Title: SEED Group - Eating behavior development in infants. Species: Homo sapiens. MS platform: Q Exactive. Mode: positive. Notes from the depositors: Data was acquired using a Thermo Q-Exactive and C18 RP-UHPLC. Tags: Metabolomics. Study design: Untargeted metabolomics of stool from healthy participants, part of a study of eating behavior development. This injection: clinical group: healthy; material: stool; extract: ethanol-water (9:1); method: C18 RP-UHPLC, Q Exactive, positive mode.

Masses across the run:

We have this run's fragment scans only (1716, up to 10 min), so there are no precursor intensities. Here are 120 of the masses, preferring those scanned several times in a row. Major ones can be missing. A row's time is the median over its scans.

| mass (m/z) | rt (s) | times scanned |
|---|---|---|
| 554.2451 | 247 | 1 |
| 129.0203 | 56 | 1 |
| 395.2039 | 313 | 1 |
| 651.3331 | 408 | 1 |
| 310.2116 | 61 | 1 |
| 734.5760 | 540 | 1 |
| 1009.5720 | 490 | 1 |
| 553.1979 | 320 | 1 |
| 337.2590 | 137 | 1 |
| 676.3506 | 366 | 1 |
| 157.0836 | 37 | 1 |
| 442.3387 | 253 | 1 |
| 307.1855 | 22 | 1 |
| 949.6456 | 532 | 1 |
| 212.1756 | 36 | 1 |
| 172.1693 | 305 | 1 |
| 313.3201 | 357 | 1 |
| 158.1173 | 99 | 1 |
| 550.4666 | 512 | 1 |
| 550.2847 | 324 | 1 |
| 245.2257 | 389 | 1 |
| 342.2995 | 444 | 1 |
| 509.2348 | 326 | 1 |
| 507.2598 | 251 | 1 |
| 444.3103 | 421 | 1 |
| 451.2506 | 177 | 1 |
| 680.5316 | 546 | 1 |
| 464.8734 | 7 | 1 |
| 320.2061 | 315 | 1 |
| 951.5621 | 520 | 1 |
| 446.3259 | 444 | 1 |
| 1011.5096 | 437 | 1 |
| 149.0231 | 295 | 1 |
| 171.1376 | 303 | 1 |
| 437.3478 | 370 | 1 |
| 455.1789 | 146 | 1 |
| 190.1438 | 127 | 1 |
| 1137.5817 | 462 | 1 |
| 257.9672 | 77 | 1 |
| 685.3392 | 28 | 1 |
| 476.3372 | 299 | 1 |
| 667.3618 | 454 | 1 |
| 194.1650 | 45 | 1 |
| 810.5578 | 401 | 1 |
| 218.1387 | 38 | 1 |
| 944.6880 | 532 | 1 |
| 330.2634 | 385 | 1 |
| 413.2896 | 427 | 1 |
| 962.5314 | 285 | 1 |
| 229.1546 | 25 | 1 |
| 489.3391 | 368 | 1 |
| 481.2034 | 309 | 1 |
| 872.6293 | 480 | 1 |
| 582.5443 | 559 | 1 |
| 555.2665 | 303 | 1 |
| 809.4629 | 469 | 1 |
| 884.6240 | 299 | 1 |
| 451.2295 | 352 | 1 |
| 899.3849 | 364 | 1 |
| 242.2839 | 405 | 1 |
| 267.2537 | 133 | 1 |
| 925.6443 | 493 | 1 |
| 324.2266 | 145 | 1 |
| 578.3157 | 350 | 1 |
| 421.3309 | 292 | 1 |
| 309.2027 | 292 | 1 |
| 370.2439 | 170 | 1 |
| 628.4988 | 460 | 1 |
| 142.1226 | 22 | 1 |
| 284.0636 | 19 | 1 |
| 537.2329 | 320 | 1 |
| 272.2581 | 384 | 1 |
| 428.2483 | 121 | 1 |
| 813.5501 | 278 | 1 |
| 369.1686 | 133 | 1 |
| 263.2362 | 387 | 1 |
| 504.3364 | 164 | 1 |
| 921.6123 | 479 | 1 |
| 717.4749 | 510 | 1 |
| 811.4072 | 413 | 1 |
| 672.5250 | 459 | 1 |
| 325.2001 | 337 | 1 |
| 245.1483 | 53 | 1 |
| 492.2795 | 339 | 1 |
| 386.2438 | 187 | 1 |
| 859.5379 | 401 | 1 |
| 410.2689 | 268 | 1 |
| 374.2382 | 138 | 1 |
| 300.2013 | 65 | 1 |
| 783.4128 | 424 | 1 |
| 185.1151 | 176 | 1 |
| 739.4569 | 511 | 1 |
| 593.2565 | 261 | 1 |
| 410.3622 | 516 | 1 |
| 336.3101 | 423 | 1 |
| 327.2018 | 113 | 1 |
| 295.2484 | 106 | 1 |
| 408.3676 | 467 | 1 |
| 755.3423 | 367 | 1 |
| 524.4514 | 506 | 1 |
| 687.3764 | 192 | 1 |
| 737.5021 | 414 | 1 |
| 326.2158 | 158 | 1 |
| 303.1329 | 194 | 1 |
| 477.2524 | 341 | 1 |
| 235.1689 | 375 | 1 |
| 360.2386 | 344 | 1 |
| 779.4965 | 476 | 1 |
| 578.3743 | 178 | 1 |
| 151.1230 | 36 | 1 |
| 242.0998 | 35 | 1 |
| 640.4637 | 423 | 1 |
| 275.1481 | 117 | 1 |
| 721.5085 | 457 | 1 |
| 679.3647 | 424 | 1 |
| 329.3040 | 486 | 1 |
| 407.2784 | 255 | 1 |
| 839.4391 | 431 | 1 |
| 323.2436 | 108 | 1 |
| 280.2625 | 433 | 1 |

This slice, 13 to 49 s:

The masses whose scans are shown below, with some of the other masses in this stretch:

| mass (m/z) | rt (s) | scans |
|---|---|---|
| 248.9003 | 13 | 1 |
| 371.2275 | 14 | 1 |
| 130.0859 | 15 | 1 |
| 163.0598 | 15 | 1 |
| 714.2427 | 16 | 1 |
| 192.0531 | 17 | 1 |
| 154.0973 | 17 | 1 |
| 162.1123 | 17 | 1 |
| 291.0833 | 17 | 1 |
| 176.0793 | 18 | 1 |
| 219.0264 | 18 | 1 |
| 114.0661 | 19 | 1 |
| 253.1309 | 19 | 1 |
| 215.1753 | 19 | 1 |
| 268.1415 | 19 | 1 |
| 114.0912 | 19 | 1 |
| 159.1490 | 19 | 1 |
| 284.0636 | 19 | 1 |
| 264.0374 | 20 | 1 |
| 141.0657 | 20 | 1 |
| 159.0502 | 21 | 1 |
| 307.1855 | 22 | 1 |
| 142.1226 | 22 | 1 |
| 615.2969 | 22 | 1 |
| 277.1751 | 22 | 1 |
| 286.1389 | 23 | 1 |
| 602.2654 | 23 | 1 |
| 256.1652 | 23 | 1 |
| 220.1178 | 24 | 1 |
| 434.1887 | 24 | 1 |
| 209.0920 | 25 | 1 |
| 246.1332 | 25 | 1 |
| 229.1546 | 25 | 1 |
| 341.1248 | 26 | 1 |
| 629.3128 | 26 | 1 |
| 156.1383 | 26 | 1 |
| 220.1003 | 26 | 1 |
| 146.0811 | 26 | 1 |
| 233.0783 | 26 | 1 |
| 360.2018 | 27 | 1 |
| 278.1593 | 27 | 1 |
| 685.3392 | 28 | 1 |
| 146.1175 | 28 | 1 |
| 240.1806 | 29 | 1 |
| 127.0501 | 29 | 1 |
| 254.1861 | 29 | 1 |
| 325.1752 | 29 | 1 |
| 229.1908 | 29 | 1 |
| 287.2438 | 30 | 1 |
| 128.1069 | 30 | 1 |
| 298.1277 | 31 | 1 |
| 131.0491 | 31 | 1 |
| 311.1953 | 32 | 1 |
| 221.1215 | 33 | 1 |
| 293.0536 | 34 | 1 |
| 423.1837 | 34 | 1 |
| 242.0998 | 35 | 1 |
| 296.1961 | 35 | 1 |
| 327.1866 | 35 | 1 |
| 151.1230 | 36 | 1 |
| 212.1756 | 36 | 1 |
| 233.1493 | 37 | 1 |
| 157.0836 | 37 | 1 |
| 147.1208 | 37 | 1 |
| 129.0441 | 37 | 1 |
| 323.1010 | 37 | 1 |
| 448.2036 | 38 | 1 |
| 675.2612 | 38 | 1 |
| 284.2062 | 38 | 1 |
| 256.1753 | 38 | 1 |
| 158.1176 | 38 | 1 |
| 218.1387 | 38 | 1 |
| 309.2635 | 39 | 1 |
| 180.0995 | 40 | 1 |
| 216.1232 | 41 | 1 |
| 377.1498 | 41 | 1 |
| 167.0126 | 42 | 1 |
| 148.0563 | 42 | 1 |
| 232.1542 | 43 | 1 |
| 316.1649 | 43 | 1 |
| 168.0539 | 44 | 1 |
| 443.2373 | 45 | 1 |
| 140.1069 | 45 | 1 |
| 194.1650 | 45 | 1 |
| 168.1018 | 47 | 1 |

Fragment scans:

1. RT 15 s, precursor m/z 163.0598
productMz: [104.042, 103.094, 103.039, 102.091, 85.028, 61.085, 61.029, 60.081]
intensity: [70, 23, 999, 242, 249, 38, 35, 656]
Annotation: Ion formula C6H11O5+; adduct and structure open. (p = 1.00).
Fragment ions:
  103.039 C4H7O3+ (loss of C2H4O2)
  85.028 C4H5O2+ (loss of C2H6O3)

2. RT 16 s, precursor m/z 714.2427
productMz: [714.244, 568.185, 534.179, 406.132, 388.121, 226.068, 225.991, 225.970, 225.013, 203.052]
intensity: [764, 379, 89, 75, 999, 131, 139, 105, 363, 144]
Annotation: Ion C26H45NNaO20+, likely [M+Na]+ of C26H45NO20; structure open. (p = 0.95).
Fragment ions:
  714.244 C26H45NNaO20+ precursor
  568.185 C20H35NNaO16+ (loss of C6H10O4)
  534.179 C20H33NNaO14+ (loss of C6H12O6)
  388.121 C14H23NNaO10+
  226.068 C8H13NNaO5+
  203.052 C6H12NaO6+
Structure candidates for C26H45NO20 [M+Na]+, most likely first:
  6% beta-Galp-(1->4)-[alpha-Fucp-(1->3)]-GlcpNAc-(1->3)-Galp, CC(=O)NC1C(OC2C(O)C(O)OC(CO)C2O)OC(CO)C(OC2OC(CO)C(O)C(O)C2O)C1OC1OC(C)C(O)C(O)C1O
  4% alpha-Fucp-(1->2)-Galp-(1->3)-GlcpNAc-(1->3)-Galp, CC(=O)NC1C(OC2C(O)C(O)OC(CO)C2O)OC(CO)C(O)C1OC1OC(CO)C(O)C(O)C1OC1OC(C)C(O)C(O)C1O
  90% not listed

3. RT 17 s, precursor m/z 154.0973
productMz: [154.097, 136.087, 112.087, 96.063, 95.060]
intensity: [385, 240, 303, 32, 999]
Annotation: [M+H]+ of C7H11N3O, probably N-Acetylhistamine, CC(=O)NCCc1c[nH]cn1. (p = 0.88).
Fragment ions:
  154.097 C7H12N3O+ precursor
  136.087 C7H10N3+ (loss of H2O)
  112.087 C5H10N3+ (loss of C2H2O)
  95.060 C5H7N2+ (*CCc1c[nH]cn1)
Structure candidates for C7H11N3O [M+H]+, most likely first:
  88% N-Acetylhistamine, CC(=O)NCCc1c[nH]cn1
  12% not listed

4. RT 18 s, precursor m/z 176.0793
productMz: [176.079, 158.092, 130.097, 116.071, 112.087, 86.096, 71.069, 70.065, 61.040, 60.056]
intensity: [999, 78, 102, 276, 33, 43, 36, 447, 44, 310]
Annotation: Elutes with scan 3, and the two masses fit one molecule, C7H11N3O, as [M+H]+ there and [M+Na]+ here. That would make the ion C7H11N3NaO+.
Fragment ions:
  176.079 C7H11N3NaO+ precursor
  112.087 C5H10N3+ (loss of C2HNaO)
  70.065 C4H8N+ (loss of C3H3N2NaO)

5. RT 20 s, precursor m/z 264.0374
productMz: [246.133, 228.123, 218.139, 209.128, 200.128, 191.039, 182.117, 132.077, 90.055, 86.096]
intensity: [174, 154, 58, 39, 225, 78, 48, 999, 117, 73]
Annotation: Ion formula probably C9H11KN3O4+. This ion alone may not settle the call.

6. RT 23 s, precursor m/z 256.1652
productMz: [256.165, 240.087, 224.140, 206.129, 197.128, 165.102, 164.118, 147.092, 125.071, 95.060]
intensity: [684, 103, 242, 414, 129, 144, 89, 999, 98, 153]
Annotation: Ion C12H22N3O3+, likely [M+H]+ of C12H21N3O3; structure open. (p = 0.83).
Fragment ions:
  256.165 C12H22N3O3+ precursor
  224.140 C11H18N3O2+ (loss of CH4O)
  206.129 C11H16N3O+
  197.128 C10H17N2O2+ (loss of C2H5NO)
  165.102 C9H13N2O+ (loss of C3H9NO2)
  164.118 C9H14N3+ (loss of C3H8O3)
  147.092 C9H11N2+
  125.071 C6H9N2O+ (loss of C6H13NO2)
  95.060 C5H7N2+ (loss of C7H15NO3)

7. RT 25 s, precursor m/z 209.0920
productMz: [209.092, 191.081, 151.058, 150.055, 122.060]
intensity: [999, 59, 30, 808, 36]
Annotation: Ion C10H13N2O3+, likely [M+H]+ of C10H12N2O3; structure open. (p = 0.74).
Fragment ions:
  209.092 C10H13N2O3+ precursor
  191.081 C10H11N2O2+ (loss of H2O)
  150.055 C8H8NO2+ (loss of C2H5NO)
  122.060 C7H8NO+ (loss of C3H5NO2)

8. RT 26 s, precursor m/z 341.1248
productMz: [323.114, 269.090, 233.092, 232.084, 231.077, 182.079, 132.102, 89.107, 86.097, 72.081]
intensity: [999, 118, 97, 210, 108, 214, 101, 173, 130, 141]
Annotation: Precursor loses H2O to 323.114. Low-mass fragments fit 132.102 C6H14NO2+, 89.107 C4H13N2+, 86.097 C5H12N+, 72.081 C4H10N+. Tentative formulas, best first: C17H17N4O4+, score 0.11. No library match.

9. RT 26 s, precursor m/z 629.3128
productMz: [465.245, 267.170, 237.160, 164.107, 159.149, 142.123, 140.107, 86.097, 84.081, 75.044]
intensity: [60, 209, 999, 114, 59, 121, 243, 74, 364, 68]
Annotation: Low-mass fragments fit 164.107 C10H14NO+, 159.149 C8H19N2O+, 142.123 C8H16NO+, 140.107 C8H14NO+, 86.097 C5H12N+, 84.081 C5H10N+, 75.044 C3H7O2+. Tentative formulas, best first: C27H45N6O11+, score 0.26. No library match.

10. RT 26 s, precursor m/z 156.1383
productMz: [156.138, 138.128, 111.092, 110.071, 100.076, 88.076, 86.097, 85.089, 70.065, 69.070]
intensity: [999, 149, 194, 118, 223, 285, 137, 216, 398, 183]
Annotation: Ion formula C9H18NO+; adduct and structure open. Possibly formed in the source. (p = 0.95).
Fragment ions:
  156.138 C9H18NO+ precursor
  138.128 C9H16N+ (loss of H2O)
  100.076 C5H10NO+ (loss of C4H8)
  88.076 C4H10NO+ (loss of C5H8)
  86.097 C5H12N+ (loss of C4H6O)
  70.065 C4H8N+ (loss of C5H10O)
  69.070 C5H9+ (loss of C4H9NO)

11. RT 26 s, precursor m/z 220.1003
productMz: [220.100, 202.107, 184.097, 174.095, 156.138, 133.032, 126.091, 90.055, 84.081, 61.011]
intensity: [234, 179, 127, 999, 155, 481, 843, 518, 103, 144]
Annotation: Ion C9H18NO3S+, likely [M+H]+ of C9H17NO3S; structure open. (p = 0.98).
Fragment ions:
  220.100 C9H18NO3S+ precursor
  184.097 C9H14NO3+
  174.095 C8H16NOS+ (loss of CH2O2)
  156.138 C9H18NO+ (loss of O2S)
  133.032 C5H9O2S+ (loss of C4H9NO)
  126.091 C7H12NO+ (loss of C2H6O2S)
  90.055 C3H8NO2+ (loss of C6H10OS)
  84.081 C5H10N+ (loss of C4H8O3S)
  61.011 C2H5S+ (loss of C7H13NO3)
Structure candidates for C9H17NO3S [M+H]+, most likely first:
  10% CSCCC(NC(C)C(C)=O)C(=O)O (in silico)
  3% 2-(2-methylpropanoylamino)-4-methylsulfanylbutanoic acid, CSCCC(NC(=O)C(C)C)C(=O)O (in silico)
  87% not listed

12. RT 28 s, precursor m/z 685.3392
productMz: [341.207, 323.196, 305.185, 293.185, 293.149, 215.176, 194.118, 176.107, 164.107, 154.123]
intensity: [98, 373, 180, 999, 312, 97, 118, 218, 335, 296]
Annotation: Low-mass fragments fit 164.107 C10H14NO+, 154.123 C9H16NO+. Tentative formulas, best first: C29H53N2O16+, score 0.26. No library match.

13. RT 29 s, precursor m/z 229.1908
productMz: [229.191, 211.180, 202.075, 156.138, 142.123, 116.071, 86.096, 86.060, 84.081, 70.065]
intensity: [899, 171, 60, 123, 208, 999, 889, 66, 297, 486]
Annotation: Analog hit: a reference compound | CCCC(=O)NCCCCCNC(C)=O | [M+H]+ | delta +14.0157 | +CH2. Formula C12H24N2O2, [M+H]+. The scaffold is a hypothesis.
Fragment ions:
  229.191 C12H25N2O2+ precursor
  211.180 C12H23N2O+ (loss of H2O)
  156.138 C9H18NO+ (loss of C3H7NO)
  142.123 C8H16NO+ (loss of C4H9NO)
  116.071 C5H10NO2+ (loss of C7H15N)
  86.096 C5H12N+ (loss of C7H13NO2)
  86.060 C4H8NO+ (loss of C8H17NO)
  84.081 C5H10N+ (loss of C7H15NO2)
  70.065 C4H8N+ (loss of C8H17NO2)

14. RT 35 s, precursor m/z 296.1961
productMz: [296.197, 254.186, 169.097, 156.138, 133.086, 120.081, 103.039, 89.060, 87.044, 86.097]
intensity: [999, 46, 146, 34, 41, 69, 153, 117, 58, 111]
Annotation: Formula only (level 4): ion C15H26N3O3+; adduct uncertain.
Fragment ions:
  296.197 C15H26N3O3+ precursor
  254.186 C13H24N3O2+ (loss of C2H2O)
  169.097 C8H13N2O2+ (loss of C7H13NO)
  156.138 C9H18NO+ (loss of C6H8N2O2)
  120.081 C8H10N+ (loss of C7H16N2O3)
  103.039 C4H7O3+ (loss of C11H19N3)
  87.044 C4H7O2+
  86.097 C5H12N+

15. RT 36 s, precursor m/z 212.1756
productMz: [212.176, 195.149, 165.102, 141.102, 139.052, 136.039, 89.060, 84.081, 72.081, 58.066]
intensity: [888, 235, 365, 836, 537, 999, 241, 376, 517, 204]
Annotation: Ion formula probably C11H22N3O+. This ion alone may not settle the call.

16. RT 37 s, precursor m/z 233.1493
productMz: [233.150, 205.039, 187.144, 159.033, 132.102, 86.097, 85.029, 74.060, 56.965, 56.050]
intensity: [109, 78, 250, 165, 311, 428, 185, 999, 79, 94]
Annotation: [M+H]+ of C10H20N2O4. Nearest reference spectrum Threonylleucine, CC(C)CC(NC(=O)C(N)C(C)O)C(=O)O; the fit is partial, so an isomer is as likely. The spectrum does not separate it from Thr-Ile (CCC(C)C(NC(=O)C(N)C(C)O)C(=O)O).
Fragment ions:
  233.150 C10H21N2O4+ precursor
  187.144 C9H19N2O2+ (loss of CH2O2)
  132.102 C6H14NO2+ (loss of C4H7NO2)
  86.097 C5H12N+ (loss of C5H9NO4)
  85.029 C4H5O2+ (loss of C6H16N2O2)
  74.060 C3H8NO+ (loss of C7H13NO3)
  56.050 C3H6N+ (loss of C7H15NO4)

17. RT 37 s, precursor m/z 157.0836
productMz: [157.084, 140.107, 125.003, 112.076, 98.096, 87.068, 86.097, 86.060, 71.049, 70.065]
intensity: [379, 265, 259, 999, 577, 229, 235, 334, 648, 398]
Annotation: Low-mass fragments fit 112.076 C6H10NO+, 86.060 C4H8NO+. No formula scored well. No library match.

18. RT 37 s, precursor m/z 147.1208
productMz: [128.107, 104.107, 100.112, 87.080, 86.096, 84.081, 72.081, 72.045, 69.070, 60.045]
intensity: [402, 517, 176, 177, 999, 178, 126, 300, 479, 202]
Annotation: Ion formula C7H16NO2+; adduct and structure open. The selected precursor is its M+1 isotope peak. (p = 0.93)

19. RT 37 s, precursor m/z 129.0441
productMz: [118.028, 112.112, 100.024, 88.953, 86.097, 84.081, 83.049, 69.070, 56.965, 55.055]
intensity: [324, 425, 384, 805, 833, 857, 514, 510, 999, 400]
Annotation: Low-mass fragments fit 83.049 C5H7O+, 55.055 C4H7+. No formula scored well. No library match.

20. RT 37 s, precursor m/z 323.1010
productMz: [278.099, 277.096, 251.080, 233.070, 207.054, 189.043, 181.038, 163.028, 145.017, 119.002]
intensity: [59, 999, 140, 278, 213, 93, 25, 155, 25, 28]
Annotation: Likely metal adduct ion. (p = 0.51)

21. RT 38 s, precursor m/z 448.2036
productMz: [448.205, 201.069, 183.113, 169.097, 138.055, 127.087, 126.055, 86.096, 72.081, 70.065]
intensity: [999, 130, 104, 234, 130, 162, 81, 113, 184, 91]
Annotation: Low-mass fragments fit 169.097 C8H13N2O2+, 138.055 C7H8NO2+, 127.087 C6H11N2O+, 126.055 C6H8NO2+, 86.096 C5H12N+, 72.081 C4H10N+, 70.065 C4H8N+. Tentative formulas, best first: C26H30N3O2S+, score 0.29. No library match.

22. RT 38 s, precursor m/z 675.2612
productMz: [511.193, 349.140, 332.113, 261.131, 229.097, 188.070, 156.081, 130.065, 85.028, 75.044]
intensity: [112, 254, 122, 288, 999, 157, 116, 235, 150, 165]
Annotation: Ion formula probably C29H43N2O16+. (p = 0.67).
Fragment ions:
  511.193 C23H31N2O11+ (loss of C6H12O5)
  349.140 C17H21N2O6+
  332.113 C17H18NO6+
  229.097 C13H13N2O2+
  188.070 C11H10NO2+
  156.081 C11H10N+
  130.065 C9H8N+
  85.028 C4H5O2+
  75.044 C3H7O2+

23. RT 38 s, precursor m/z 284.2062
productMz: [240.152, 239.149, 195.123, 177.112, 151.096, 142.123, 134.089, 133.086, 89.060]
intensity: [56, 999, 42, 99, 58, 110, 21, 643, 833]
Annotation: [M+NH4]+ of C12H26O6; best candidate, uncertain: 3,6,9,12,15-Pentaoxaheptadecan-1-ol, CCOCCOCCOCCOCCOCCO. (p = 0.55).
Fragment ions:
  239.149 C10H23O6+ (loss of C2H7N)
  195.123 C8H19O5+ (loss of C4H11NO)
  151.096 C6H15O4+ (loss of C6H15NO2)
  89.060 C4H9O2+
Structure candidates for C12H26O6 [M+NH4]+, most likely first:
  55% 3,6,9,12,15-Pentaoxaheptadecan-1-ol, CCOCCOCCOCCOCCOCCO
  45% not listed

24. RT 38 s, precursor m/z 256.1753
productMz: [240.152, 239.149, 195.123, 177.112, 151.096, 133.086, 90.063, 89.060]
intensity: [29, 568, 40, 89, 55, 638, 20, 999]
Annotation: Likely pentaethylene glycol, OCCOCCOCCOCCOCCO or a close isomer (C10H22O6, [M+NH4]+). (p = 0.75). Likely class: Organooxygen compounds.
Fragment ions:
  239.149 C10H23O6+ (loss of NH3)
  195.123 C8H19O5+ (loss of C2H7NO)
  177.112 C8H17O4+
  151.096 C6H15O4+ (loss of C4H11NO2)
  89.060 C4H9O2+
Structure candidates for C10H22O6 [M+NH4]+, most likely first:
  46% pentaethylene glycol, OCCOCCOCCOCCOCCO
  54% not listed

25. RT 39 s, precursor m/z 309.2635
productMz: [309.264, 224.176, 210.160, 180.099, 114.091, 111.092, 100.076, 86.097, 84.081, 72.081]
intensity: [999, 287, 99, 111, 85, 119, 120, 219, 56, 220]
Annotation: Low-mass fragments fit 114.091 C6H12NO+, 111.092 C6H11N2+, 100.076 C5H10NO+, 86.097 C5H12N+, 84.081 C5H10N+, 72.081 C4H10N+. Tentative formulas, best first: C17H33N4O+, score 0.11. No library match.

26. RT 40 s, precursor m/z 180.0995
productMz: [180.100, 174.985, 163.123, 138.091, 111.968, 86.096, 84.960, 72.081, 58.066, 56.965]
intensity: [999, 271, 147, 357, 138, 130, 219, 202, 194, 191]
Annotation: Ion formula C8H15NNaO2+; adduct and structure open. This ion alone may not settle the call.

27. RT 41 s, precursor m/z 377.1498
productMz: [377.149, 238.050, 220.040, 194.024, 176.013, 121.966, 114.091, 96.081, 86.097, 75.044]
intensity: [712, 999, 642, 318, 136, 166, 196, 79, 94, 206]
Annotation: Low-mass fragments fit 114.091 C6H12NO+, 96.081 C6H10N+, 86.097 C5H12N+, 75.044 C3H7O2+. No formula scored well. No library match.

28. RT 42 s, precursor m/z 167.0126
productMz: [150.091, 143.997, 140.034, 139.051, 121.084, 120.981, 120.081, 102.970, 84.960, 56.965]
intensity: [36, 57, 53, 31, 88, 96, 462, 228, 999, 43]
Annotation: Probably not a sample metabolite as such: calcium adduct ion, CaC5H7N2O2+. (p = 0.86)

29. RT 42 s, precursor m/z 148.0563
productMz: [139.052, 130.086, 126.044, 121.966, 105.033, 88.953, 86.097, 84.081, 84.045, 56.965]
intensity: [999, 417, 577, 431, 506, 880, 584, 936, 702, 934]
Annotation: No formula scored well. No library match.

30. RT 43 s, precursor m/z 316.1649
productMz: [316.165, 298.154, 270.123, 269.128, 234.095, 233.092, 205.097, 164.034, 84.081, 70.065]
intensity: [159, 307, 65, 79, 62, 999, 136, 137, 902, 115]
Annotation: Ion C17H22N3O3+, likely [M+H]+ of C17H21N3O3; structure open. (p = 0.96).
Fragment ions:
  316.165 C17H22N3O3+ precursor
  298.154 C17H20N3O2+ (loss of H2O)
  270.123 C15H16N3O2+ (loss of C2H6O)
  269.128 C16H17N2O2+ (loss of CH5NO)
  233.092 C12H13N2O3+ (loss of C5H9N)
  205.097 C11H13N2O2+ (loss of C6H9NO)
  164.034 C8H6NO3+ (loss of C9H16N2)
  84.081 C5H10N+
  70.065 C4H8N+

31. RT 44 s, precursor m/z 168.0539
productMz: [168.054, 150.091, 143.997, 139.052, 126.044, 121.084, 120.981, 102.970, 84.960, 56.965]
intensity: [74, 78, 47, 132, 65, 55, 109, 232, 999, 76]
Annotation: Likely metal adduct ion. (p = 0.57)

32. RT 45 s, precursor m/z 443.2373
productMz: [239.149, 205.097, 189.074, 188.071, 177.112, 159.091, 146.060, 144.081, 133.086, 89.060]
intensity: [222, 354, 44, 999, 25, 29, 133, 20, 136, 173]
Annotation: Low-mass fragments fit 89.060 C4H9O2+. Tentative formulas, best first: C21H35N2O8+, score 0.46. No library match.

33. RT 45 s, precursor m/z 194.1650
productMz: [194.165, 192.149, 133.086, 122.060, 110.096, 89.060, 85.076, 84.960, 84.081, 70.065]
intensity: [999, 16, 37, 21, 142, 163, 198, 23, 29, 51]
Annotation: Ion formula probably C11H20N3+. (p = 0.69).
Fragment ions:
  194.165 C11H20N3+ precursor
  110.096 C7H12N+ (loss of C4H8N2)
  85.076 C4H9N2+ (loss of C7H11N)
  84.081 C5H10N+ (loss of C6H10N2)
  70.065 C4H8N+ (loss of C7H12N2)

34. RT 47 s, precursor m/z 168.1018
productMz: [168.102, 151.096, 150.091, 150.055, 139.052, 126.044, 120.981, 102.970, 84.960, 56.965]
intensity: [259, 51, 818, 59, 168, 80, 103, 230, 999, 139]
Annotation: Ion formula C9H14NO2+; adduct and structure open. This scan alone may not settle the call. Some main peaks are unassigned, so the spectrum may be mixed.

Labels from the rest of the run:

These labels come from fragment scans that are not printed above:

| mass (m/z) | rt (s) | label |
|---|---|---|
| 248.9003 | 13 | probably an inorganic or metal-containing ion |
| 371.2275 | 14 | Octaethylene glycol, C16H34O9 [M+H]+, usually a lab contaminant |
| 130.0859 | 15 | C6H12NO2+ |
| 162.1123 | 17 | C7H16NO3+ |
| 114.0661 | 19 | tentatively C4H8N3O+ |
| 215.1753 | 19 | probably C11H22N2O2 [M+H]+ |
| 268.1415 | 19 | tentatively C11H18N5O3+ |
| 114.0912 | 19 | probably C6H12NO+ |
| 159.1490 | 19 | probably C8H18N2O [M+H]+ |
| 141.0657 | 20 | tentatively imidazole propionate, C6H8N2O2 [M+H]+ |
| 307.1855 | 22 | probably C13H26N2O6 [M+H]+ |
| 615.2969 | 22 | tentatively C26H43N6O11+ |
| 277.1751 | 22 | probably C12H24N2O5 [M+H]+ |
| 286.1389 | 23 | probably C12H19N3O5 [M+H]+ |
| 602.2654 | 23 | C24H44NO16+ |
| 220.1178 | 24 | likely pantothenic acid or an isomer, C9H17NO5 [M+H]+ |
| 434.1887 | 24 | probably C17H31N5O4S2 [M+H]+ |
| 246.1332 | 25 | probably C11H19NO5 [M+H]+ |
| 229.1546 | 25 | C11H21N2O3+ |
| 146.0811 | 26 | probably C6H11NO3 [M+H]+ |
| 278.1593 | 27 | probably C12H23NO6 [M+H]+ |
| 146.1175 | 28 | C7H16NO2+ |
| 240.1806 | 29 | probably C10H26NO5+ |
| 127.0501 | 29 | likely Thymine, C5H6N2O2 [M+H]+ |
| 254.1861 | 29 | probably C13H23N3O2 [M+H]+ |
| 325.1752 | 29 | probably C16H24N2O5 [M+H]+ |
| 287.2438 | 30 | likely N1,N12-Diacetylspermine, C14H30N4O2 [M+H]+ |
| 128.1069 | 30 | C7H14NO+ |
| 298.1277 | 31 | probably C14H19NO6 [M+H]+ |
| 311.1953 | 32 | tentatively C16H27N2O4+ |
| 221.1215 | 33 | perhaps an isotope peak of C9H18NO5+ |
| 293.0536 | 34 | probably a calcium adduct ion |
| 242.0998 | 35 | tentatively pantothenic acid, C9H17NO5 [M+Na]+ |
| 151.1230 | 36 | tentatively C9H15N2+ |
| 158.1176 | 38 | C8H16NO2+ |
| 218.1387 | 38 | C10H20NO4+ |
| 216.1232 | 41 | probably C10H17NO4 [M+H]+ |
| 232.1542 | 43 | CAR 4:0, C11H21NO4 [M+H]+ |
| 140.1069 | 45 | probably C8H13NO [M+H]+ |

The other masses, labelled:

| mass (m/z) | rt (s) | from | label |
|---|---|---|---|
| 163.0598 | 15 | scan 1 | C6H11O5+ |
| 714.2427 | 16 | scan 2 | probably C26H45NO20 [M+Na]+ |
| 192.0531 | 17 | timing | probably [M+K]+ of the molecule that gives 154.0973 (likely N-Acetylhistamine) |
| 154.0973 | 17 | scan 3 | likely N-Acetylhistamine, C7H11N3O [M+H]+ |
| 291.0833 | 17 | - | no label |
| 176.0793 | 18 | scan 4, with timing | probably [M+Na]+ of the molecule that gives 154.0973 (likely N-Acetylhistamine) |
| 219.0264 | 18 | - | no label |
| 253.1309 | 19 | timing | probably [M+K]+ of the molecule that gives 215.1753 (C11H22N2O2) |
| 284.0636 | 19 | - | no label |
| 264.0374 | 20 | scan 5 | tentatively C9H11KN3O4+ |
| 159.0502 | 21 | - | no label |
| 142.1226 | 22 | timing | probably [M+H-NH3]+ of the molecule that gives 159.1490 (C8H18N2O) |
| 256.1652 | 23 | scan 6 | probably C12H21N3O3 [M+H]+ |
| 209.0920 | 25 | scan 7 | probably C10H12N2O3 [M+H]+ |
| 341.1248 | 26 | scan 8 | no label |
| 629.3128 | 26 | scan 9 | no label |
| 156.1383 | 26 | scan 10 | C9H18NO+ |
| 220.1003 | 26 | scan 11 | probably C9H17NO3S [M+H]+ |
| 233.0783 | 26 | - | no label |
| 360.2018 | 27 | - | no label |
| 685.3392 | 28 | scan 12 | no label |
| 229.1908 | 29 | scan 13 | probably C12H24N2O2 [M+H]+ |
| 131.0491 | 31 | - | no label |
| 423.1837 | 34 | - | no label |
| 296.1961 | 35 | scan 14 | C15H26N3O3+ |
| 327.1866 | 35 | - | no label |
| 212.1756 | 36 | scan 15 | tentatively C11H22N3O+ |
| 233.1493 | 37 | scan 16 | tentatively Threonylleucine or an isomer, C10H20N2O4 [M+H]+ |
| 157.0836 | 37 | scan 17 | no label |
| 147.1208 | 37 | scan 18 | perhaps an isotope peak of C7H16NO2+ |
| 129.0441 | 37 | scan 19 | no label |
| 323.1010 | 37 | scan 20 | probably a metal adduct ion |
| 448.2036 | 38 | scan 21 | no label |
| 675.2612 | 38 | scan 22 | tentatively C29H43N2O16+ |
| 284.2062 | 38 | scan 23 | tentatively 3,6,9,12,15-Pentaoxaheptadecan-1-ol, C12H26O6 [M+NH4]+, usually a lab contaminant |
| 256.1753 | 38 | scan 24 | likely pentaethylene glycol or an isomer, C10H22O6 [M+NH4]+, usually a lab contaminant |
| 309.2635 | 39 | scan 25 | no label |
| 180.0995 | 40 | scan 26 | probably C8H15NNaO2+ |
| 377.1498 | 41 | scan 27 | no label |
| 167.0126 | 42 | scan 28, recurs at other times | probably a calcium adduct ion (perhaps background, or a peak's tail) |
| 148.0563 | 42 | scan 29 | no label |
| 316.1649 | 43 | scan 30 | probably C17H21N3O3 [M+H]+ |
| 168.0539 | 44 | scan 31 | probably a metal adduct ion |
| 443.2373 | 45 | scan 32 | no label |
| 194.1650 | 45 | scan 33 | tentatively C11H20N3+ |
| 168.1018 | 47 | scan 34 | probably C9H14NO2+ (the spectrum may be mixed) |

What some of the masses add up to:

- At 17 s, 3 masses probably come from one molecule, likely N-Acetylhistamine (C7H11N3O): 154.0973 [M+H]+, 176.0793 [M+Na]+ and 192.0531 [M+K]+.
- At 19 s, 2 masses probably come from one molecule, C11H22N2O2: 215.1753 [M+H]+ and 253.1309 [M+K]+.
- At 19 s, 2 masses probably come from one molecule, C8H18N2O: 159.1490 [M+H]+ and 142.1226 [M+H-NH3]+.